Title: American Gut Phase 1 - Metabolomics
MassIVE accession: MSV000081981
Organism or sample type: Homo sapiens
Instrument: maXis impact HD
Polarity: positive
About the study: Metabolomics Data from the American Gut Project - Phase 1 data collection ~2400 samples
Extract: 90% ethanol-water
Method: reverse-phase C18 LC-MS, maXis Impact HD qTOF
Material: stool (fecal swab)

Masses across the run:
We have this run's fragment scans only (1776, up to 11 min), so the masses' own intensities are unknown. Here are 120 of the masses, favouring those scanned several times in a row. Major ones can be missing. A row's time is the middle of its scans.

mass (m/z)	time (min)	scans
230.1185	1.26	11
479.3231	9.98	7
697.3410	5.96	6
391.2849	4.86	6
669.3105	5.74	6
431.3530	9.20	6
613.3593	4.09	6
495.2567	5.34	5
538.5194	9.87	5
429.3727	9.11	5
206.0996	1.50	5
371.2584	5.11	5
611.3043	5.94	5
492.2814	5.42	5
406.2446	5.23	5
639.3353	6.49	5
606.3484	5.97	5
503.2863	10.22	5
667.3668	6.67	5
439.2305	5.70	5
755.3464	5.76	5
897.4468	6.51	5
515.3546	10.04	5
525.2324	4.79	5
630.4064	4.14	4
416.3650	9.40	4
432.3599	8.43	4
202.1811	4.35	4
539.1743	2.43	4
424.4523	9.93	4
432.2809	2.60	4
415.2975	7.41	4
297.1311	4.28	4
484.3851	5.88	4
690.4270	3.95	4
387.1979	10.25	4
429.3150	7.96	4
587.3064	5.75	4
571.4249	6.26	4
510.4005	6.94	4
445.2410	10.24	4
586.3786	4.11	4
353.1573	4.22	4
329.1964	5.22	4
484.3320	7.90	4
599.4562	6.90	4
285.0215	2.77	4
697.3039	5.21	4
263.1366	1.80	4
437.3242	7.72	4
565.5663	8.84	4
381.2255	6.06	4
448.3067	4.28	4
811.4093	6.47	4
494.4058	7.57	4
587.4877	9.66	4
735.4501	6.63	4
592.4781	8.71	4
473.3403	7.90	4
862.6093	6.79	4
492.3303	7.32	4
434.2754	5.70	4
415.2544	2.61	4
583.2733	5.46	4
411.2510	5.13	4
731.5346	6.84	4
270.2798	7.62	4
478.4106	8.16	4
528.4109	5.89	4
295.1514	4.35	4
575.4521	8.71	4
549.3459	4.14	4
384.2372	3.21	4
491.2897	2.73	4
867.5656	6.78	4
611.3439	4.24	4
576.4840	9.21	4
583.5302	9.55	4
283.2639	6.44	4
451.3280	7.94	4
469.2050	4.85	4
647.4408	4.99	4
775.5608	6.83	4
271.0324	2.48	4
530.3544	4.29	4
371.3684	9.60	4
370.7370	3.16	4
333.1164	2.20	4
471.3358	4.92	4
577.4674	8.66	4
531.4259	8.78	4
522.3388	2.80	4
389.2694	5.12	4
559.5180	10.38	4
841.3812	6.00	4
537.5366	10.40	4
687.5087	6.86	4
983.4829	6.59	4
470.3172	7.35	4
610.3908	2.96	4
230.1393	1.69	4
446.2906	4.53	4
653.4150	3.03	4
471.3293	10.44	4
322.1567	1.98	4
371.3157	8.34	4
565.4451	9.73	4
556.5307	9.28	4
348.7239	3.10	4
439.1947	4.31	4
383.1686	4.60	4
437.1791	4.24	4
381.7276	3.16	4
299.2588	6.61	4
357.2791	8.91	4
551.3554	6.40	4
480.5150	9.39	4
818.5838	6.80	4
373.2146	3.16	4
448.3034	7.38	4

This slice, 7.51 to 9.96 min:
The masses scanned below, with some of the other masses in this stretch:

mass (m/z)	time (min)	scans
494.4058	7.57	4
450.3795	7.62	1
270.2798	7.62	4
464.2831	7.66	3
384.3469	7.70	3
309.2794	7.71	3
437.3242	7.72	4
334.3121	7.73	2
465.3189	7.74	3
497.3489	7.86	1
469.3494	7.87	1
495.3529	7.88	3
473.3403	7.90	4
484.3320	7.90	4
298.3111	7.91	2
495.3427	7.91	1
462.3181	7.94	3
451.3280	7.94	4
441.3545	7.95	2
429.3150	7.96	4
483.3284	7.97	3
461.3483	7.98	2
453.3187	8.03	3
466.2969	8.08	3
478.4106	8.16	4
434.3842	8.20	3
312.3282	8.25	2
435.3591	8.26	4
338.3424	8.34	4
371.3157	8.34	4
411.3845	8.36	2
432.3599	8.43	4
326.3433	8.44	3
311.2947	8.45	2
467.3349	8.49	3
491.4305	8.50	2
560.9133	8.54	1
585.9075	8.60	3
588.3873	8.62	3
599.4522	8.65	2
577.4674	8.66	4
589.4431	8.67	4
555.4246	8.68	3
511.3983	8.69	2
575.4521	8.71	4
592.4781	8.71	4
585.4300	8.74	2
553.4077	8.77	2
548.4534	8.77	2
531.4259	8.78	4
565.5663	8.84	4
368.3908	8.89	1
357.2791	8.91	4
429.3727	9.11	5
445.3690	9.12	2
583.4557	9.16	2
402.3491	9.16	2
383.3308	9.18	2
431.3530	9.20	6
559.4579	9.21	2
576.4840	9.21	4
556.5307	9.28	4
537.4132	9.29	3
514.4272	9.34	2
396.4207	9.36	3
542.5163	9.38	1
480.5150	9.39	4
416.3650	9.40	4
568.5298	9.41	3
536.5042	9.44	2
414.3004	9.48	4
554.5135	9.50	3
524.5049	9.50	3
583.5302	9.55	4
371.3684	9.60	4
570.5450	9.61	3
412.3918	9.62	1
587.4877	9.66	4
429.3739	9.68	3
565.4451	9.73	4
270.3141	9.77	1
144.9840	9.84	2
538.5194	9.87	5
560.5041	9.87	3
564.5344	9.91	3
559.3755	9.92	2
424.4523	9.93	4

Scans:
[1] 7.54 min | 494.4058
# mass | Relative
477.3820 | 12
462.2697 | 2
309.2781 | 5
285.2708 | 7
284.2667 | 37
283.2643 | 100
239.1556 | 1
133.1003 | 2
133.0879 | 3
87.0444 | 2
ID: Ion formula C26H56NO7+; adduct and structure open. Some main peaks are unassigned, so the spectrum may be mixed.

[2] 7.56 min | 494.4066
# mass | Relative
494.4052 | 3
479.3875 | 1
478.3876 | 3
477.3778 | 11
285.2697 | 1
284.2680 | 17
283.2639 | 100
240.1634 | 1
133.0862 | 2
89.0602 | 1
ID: Ion formula C26H56NO7+; adduct and structure open. Some main peaks are unassigned, so the spectrum may be mixed.

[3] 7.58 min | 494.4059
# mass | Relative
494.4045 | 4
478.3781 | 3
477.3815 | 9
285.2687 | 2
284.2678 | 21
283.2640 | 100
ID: Formula: undetermined. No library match.

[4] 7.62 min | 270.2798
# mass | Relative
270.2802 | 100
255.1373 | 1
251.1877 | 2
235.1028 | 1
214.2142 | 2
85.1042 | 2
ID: Ion formula probably C17H36NO+. This scan alone may not settle the call.

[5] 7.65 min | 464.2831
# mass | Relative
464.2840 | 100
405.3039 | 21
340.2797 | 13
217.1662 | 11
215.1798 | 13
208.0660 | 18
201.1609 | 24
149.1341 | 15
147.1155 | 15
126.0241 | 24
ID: Ion formula probably C26H42NO4S+.

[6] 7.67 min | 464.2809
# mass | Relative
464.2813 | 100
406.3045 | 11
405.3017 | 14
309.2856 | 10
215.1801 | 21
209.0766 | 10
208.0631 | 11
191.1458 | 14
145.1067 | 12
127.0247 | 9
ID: Formula: undetermined. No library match.

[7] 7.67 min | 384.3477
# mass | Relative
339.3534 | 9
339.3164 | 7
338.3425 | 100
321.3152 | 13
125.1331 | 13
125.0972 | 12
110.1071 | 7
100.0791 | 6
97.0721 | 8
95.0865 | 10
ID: Ion formula C23H46NO3+; adduct and structure open.
Annotated peaks:
125.1331 = C9H17+
321.3152 = C22H41O+ (loss of CH5NO2)
338.3425 = C22H44NO+ (loss of CH2O2)

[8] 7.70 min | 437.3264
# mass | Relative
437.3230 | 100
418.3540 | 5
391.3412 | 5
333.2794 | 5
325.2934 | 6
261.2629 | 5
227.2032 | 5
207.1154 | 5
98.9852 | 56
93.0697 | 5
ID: Low-mass fragments fit 93.0697 C7H9+. Formula: undetermined. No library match.

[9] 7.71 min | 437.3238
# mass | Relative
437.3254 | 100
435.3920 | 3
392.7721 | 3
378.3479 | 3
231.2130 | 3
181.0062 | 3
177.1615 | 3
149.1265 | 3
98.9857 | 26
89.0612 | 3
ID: Ion formula probably C24H46NaO5+. This ion alone may not settle the call.

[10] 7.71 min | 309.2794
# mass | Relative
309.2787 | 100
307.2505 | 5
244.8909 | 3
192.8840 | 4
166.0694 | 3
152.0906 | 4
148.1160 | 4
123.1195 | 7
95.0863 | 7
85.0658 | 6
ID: Ion formula probably C20H37O2+. This scan alone may not settle the call.

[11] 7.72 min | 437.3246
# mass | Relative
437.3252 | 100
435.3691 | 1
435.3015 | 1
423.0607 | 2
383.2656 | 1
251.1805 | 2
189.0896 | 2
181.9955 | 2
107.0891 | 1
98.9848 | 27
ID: Ion formula probably C24H46NaO5+. This ion alone may not settle the call.

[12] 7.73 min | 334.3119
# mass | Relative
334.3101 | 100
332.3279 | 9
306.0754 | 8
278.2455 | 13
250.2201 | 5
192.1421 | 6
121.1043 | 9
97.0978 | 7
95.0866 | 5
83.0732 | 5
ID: Ion formula probably C22H40NO+. This scan alone may not settle the call.

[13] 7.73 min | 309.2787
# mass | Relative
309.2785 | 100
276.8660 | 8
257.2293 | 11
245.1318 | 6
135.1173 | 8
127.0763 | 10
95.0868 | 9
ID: Ion formula probably C20H37O2+.

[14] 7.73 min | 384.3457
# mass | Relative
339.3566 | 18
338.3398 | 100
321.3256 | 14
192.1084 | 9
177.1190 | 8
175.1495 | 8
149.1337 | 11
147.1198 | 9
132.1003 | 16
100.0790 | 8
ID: Ion formula probably C23H46NO3+.
Annotated peaks:
338.3398 = C22H44NO+ (loss of CH2O2)

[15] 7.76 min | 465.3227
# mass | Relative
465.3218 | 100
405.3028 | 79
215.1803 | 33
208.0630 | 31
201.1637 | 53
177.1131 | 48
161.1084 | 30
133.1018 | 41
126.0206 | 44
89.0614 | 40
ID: Ion formula probably C27H45O6+. This scan alone may not settle the call.

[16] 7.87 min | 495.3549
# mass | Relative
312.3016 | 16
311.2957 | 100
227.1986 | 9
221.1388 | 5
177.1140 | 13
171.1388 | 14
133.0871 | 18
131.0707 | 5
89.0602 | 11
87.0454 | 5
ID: Ion formula probably C24H52N2O6P+. This scan alone may not settle the call.
Annotated peaks:
131.0707 = C6H11O3+
311.2957 = C20H39O2+

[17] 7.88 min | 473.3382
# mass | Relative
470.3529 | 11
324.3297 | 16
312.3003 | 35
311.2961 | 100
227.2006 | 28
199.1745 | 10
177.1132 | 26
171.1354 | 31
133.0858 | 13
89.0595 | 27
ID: Ion formula probably C31H46NaO2+. This scan alone may not settle the call.

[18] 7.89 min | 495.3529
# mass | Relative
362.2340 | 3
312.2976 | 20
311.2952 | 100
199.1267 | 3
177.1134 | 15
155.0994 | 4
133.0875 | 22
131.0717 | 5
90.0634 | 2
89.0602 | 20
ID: Ion formula probably C24H52N2O6P+. This scan alone may not settle the call.
Annotated peaks:
311.2952 = C20H39O2+

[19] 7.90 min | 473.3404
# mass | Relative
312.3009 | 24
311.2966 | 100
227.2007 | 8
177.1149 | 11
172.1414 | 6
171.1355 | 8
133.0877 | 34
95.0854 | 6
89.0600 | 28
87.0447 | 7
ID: Ion formula probably C31H46NaO2+. This scan alone may not settle the call.

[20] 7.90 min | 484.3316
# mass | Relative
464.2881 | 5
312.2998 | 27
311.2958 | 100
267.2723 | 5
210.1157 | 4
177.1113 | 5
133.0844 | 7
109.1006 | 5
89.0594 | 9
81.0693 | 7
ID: Low-mass fragments fit 89.0594 C4H9O2+, 81.0693 C6H9+. Formula: undetermined. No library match.

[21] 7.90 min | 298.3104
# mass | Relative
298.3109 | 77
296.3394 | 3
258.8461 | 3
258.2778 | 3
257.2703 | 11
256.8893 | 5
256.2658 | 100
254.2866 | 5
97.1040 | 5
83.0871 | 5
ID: Ion formula C19H40NO+; adduct and structure open. This scan alone may not settle the call.

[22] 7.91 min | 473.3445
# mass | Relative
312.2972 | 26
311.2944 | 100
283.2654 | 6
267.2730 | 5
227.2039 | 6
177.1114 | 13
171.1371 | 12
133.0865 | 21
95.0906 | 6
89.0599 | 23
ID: Ion formula probably C26H49O7+. This scan alone may not settle the call.
Annotated peaks:
171.1371 = C10H19O2+
311.2944 = C20H39O2+
Possible structures for C26H48O7 [M+H]+ (probability):
24% 2,2-dicyclohexyl-1,4,7,10,13,16,19-heptaoxacyclohenicosane, C1CCC(C2(C3CCCCC3)COCCOCCOCCOCCOCCOCCO2)CC1
76% none of these

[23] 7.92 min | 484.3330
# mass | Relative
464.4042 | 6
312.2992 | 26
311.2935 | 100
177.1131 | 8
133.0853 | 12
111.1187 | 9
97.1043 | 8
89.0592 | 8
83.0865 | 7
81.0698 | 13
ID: Low-mass fragments fit 89.0592 C4H9O2+, 81.0698 C6H9+. Formula: undetermined. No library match.

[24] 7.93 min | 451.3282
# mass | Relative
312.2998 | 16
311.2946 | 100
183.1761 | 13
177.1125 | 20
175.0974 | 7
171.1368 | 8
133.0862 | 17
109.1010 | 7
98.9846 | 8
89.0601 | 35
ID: Low-mass fragments fit 109.1010 C8H13+, 89.0601 C4H9O2+. Ranked ion formulas (unconfirmed): C23H47O8+ 0.13. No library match.

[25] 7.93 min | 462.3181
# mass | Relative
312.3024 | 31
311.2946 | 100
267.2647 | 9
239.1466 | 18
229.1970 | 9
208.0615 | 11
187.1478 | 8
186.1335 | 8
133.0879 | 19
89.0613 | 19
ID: Ion formula probably C27H44NO5+. This scan alone may not settle the call.
Annotated peaks:
187.1478 = C14H19+
311.2946 = C20H39O2+
Possible structures for C27H40O5 [M+NH4]+ (probability):
7% Nummularogenin, CC1CCC2(OC1)OC1CC3C4CCC5CC(O)C(=O)CC5(C)C4CC(=O)C3(C)C1C2C
6% CC1CCC2(OC1)OC1CC3C4CCC5CC(O)CCC5(C)C4C(=O)C(=O)C3(C)C1C2C
5% Kammogenin, CC1CCC2(OC1)OC1CC3C4CC=C5CC(O)C(O)CC5(C)C4CC(=O)C3(C)C1C2C
3% CC1COC2(OC3CC4C5CCC6CC(O)CCC6(C)C5CC(=O)C4(C)C3C2C)C(=O)C1
79% none of these

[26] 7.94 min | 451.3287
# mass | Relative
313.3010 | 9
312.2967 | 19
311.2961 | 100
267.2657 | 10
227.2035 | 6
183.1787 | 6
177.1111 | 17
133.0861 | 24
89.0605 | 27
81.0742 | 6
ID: Low-mass fragments fit 89.0605 C4H9O2+. Formula: undetermined. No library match.

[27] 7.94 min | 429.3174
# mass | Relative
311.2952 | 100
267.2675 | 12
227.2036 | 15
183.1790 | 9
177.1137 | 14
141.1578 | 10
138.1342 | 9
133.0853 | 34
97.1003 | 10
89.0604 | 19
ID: Low-mass fragments fit 97.1003 C7H13+, 89.0604 C4H9O2+. Formula: undetermined. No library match.

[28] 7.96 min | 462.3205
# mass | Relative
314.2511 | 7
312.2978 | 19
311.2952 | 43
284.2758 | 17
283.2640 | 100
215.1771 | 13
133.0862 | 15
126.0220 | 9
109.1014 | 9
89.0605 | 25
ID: Ion formula probably C27H44NO5+.
Annotated peaks:
109.1014 = C8H13+
283.2640 = C18H35O2+
311.2952 = C20H39O2+

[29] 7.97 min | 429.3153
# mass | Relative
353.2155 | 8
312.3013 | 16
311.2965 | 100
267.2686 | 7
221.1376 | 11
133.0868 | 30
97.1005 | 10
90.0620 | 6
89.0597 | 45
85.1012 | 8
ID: Low-mass fragments fit 97.1005 C7H13+, 89.0597 C4H9O2+, 85.1012 C6H13+. Formula: undetermined. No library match.

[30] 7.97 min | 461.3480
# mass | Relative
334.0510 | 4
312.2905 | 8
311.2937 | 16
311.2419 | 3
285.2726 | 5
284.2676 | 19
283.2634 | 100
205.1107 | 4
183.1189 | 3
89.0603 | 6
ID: Ion formula probably C25H49O7+. This scan alone may not settle the call.
Annotated peaks:
283.2634 = C18H35O2+
311.2937 = C20H39O2+
Possible structures for C25H48O7 [M+H]+ (probability):
7% CCCCCCCCCCCCCCCC(=O)OCCOCCOCCOCC(=O)OC
6% CCCCCCCCCCCCCCCC(=O)OCCOCCOCCOCCC(=O)O
87% none of these

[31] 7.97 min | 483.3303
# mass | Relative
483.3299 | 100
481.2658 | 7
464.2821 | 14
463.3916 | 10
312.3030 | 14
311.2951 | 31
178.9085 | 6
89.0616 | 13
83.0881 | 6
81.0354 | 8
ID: Ion formula probably C25H48NaO7+. This ion alone may not settle the call.

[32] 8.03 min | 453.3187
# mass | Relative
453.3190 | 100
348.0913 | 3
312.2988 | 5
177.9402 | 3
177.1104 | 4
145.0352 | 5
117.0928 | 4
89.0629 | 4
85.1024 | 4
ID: Ion formula probably C24H46NaO6+. This scan alone may not settle the call.

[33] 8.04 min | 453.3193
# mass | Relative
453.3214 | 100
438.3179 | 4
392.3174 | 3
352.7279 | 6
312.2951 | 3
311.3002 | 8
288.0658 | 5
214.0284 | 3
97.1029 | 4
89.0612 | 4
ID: Ion formula probably C26H45O6+. This scan alone may not settle the call.

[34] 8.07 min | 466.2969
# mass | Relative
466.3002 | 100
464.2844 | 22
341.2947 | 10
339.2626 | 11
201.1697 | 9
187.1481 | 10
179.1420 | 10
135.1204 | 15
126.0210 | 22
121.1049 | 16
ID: Tentatively Taurolithocholic acid, CC(CCC(=O)NCCS(=O)(=O)O)C1CCC2C3CCC4CC(O)CCC4(C)C3CCC12C or a related isomer (C26H45NO5S, [M+H-H2O]+).

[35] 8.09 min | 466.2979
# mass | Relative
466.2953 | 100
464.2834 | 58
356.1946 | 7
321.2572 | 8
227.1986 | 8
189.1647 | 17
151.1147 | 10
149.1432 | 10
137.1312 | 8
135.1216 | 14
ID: Ion formula probably C26H44NO4S+.

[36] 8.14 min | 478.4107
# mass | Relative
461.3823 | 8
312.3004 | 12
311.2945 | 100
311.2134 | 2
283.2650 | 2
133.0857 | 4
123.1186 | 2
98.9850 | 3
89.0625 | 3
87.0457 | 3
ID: Ion formula C26H56NO6+; adduct and structure open. Some main peaks are unassigned, so the spectrum may be mixed.

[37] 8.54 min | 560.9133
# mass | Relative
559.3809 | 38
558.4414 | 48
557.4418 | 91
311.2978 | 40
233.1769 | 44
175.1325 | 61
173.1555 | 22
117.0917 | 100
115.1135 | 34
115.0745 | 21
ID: Low-mass fragments fit 117.0917 C6H13O2+. Formula: undetermined. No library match.

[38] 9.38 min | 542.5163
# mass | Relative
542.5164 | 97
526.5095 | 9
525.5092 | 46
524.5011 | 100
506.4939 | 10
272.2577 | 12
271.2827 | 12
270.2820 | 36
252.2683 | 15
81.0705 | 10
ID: Likely formula C33H67NO4 ([M+H]+, ion C33H68NO4+). Class: Sphingolipids.
Annotated peaks:
81.0705 = C6H9+
252.2683 = C17H34N+
272.2577 = C16H34NO2+
506.4939 = C33H64NO2+ (loss of 2 H2O)
524.5011 = C33H66NO3+ (loss of H2O)
542.5164 = C33H68NO4+ precursor

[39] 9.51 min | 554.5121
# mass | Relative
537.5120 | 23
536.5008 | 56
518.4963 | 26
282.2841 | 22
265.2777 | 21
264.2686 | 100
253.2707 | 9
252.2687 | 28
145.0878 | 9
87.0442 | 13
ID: Likely formula C34H67NO4 ([M+H]+, ion C34H68NO4+).
Annotated peaks:
87.0442 = C4H7O2+
252.2687 = C17H34N+
264.2686 = C18H34N+
536.5008 = C34H66NO3+ (loss of H2O)

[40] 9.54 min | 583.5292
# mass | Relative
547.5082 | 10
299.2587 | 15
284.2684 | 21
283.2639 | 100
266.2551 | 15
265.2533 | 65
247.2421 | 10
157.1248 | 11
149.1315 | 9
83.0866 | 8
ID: Ion formula C36H71O5+; adduct and structure open. Class: Fatty Acyls.
Annotated peaks:
149.1315 = C11H17+
247.2421 = C18H31+
265.2533 = C18H33O+
283.2639 = C18H35O2+
299.2587 = C18H35O3+
547.5082 = C36H67O3+ (loss of 2 H2O)

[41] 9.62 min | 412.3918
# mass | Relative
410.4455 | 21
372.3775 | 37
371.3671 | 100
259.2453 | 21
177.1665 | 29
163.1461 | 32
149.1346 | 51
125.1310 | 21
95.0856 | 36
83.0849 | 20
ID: Low-mass fragments fit 95.0856 C7H11+, 83.0849 C6H11+. Formula: undetermined. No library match.

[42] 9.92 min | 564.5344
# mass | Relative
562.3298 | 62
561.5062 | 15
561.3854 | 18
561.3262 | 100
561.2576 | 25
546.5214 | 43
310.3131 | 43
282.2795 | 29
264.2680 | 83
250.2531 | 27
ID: Cer 36:2;O2, C36H69NO3, [M+H]+; ceramide by its class-specific fragments. Sum composition; the individual chains are not resolved.
Annotated peaks:
250.2531 = C17H32N+
264.2680 = C18H34N+
282.2795 = C18H36NO+
546.5214 = C36H68NO2+ (loss of H2O)

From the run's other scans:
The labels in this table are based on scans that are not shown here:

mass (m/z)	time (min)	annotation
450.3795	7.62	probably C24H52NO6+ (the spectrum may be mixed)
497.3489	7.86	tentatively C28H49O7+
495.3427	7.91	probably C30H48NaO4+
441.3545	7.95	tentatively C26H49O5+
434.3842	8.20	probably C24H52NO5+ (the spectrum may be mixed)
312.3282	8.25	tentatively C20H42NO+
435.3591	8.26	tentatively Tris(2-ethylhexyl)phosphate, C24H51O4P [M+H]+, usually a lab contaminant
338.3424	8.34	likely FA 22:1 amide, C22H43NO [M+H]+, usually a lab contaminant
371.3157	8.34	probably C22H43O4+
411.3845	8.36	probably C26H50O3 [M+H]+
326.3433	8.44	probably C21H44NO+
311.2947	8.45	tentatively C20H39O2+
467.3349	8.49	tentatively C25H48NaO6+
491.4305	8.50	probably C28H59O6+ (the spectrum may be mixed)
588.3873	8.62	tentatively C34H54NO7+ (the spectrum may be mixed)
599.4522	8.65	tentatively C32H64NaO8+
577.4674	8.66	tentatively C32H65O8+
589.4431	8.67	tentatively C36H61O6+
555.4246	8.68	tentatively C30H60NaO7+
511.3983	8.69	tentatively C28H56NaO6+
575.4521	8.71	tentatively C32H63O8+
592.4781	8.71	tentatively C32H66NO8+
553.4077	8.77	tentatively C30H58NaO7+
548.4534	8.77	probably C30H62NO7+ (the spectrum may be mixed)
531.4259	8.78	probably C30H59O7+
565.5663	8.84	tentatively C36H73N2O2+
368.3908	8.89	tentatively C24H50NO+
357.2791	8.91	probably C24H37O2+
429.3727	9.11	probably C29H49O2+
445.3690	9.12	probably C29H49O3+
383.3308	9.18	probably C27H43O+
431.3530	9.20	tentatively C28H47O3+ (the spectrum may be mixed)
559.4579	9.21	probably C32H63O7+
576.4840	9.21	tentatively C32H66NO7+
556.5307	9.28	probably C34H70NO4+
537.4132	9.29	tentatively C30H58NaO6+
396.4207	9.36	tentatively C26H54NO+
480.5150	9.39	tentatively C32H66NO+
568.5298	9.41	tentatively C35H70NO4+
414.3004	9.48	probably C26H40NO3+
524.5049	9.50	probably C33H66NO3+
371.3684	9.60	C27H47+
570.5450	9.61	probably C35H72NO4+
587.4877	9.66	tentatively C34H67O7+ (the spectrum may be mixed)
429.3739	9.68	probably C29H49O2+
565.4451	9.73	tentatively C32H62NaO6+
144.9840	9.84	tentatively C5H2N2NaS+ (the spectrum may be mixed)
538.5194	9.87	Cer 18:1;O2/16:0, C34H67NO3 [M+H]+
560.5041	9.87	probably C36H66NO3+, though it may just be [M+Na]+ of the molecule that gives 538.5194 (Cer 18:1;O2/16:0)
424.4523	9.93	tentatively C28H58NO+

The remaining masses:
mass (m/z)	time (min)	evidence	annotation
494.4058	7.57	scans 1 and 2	probably C26H56NO7+ (the spectrum may be mixed)
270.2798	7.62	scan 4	tentatively C17H36NO+
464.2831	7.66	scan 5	tentatively C26H42NO4S+
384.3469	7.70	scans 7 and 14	C23H46NO3+
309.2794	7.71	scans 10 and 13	tentatively C20H37O2+
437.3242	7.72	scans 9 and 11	tentatively C24H46NaO5+
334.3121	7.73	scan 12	tentatively C22H40NO+
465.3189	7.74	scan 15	tentatively C27H45O6+
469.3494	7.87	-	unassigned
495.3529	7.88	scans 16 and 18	tentatively C24H52N2O6P+
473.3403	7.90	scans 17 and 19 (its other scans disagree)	tentatively C31H46NaO2+
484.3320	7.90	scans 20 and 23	unassigned
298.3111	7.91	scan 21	probably C19H40NO+
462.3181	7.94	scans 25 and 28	tentatively C27H44NO5+
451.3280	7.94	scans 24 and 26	unassigned
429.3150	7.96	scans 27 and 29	unassigned
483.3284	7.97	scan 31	tentatively C25H48NaO7+
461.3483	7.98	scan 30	tentatively C25H49O7+
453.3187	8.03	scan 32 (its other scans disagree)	tentatively C24H46NaO6+
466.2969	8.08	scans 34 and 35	tentatively Taurolithocholic acid or an isomer, C26H45NO5S [M+H-H2O]+
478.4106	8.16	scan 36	probably C26H56NO6+ (the spectrum may be mixed)
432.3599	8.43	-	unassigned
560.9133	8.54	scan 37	unassigned
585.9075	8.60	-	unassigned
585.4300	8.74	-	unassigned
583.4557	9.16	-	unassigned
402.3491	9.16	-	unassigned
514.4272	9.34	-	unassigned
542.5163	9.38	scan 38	probably C33H67NO4 [M+H]+
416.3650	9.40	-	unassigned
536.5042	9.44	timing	probably [M+H-H2O]+ of the molecule that gives 554.5135 (C34H67NO4)
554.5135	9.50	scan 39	probably C34H67NO4 [M+H]+
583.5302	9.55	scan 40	C36H71O5+
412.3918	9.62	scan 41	unassigned
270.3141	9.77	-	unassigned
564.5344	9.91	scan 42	Cer 36:2;O2, C36H69NO3 [M+H]+
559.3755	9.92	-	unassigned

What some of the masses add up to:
- At 9.50 min, 2 masses probably come from one molecule, C34H67NO4: 554.5135 [M+H]+ and 536.5042 [M+H-H2O]+.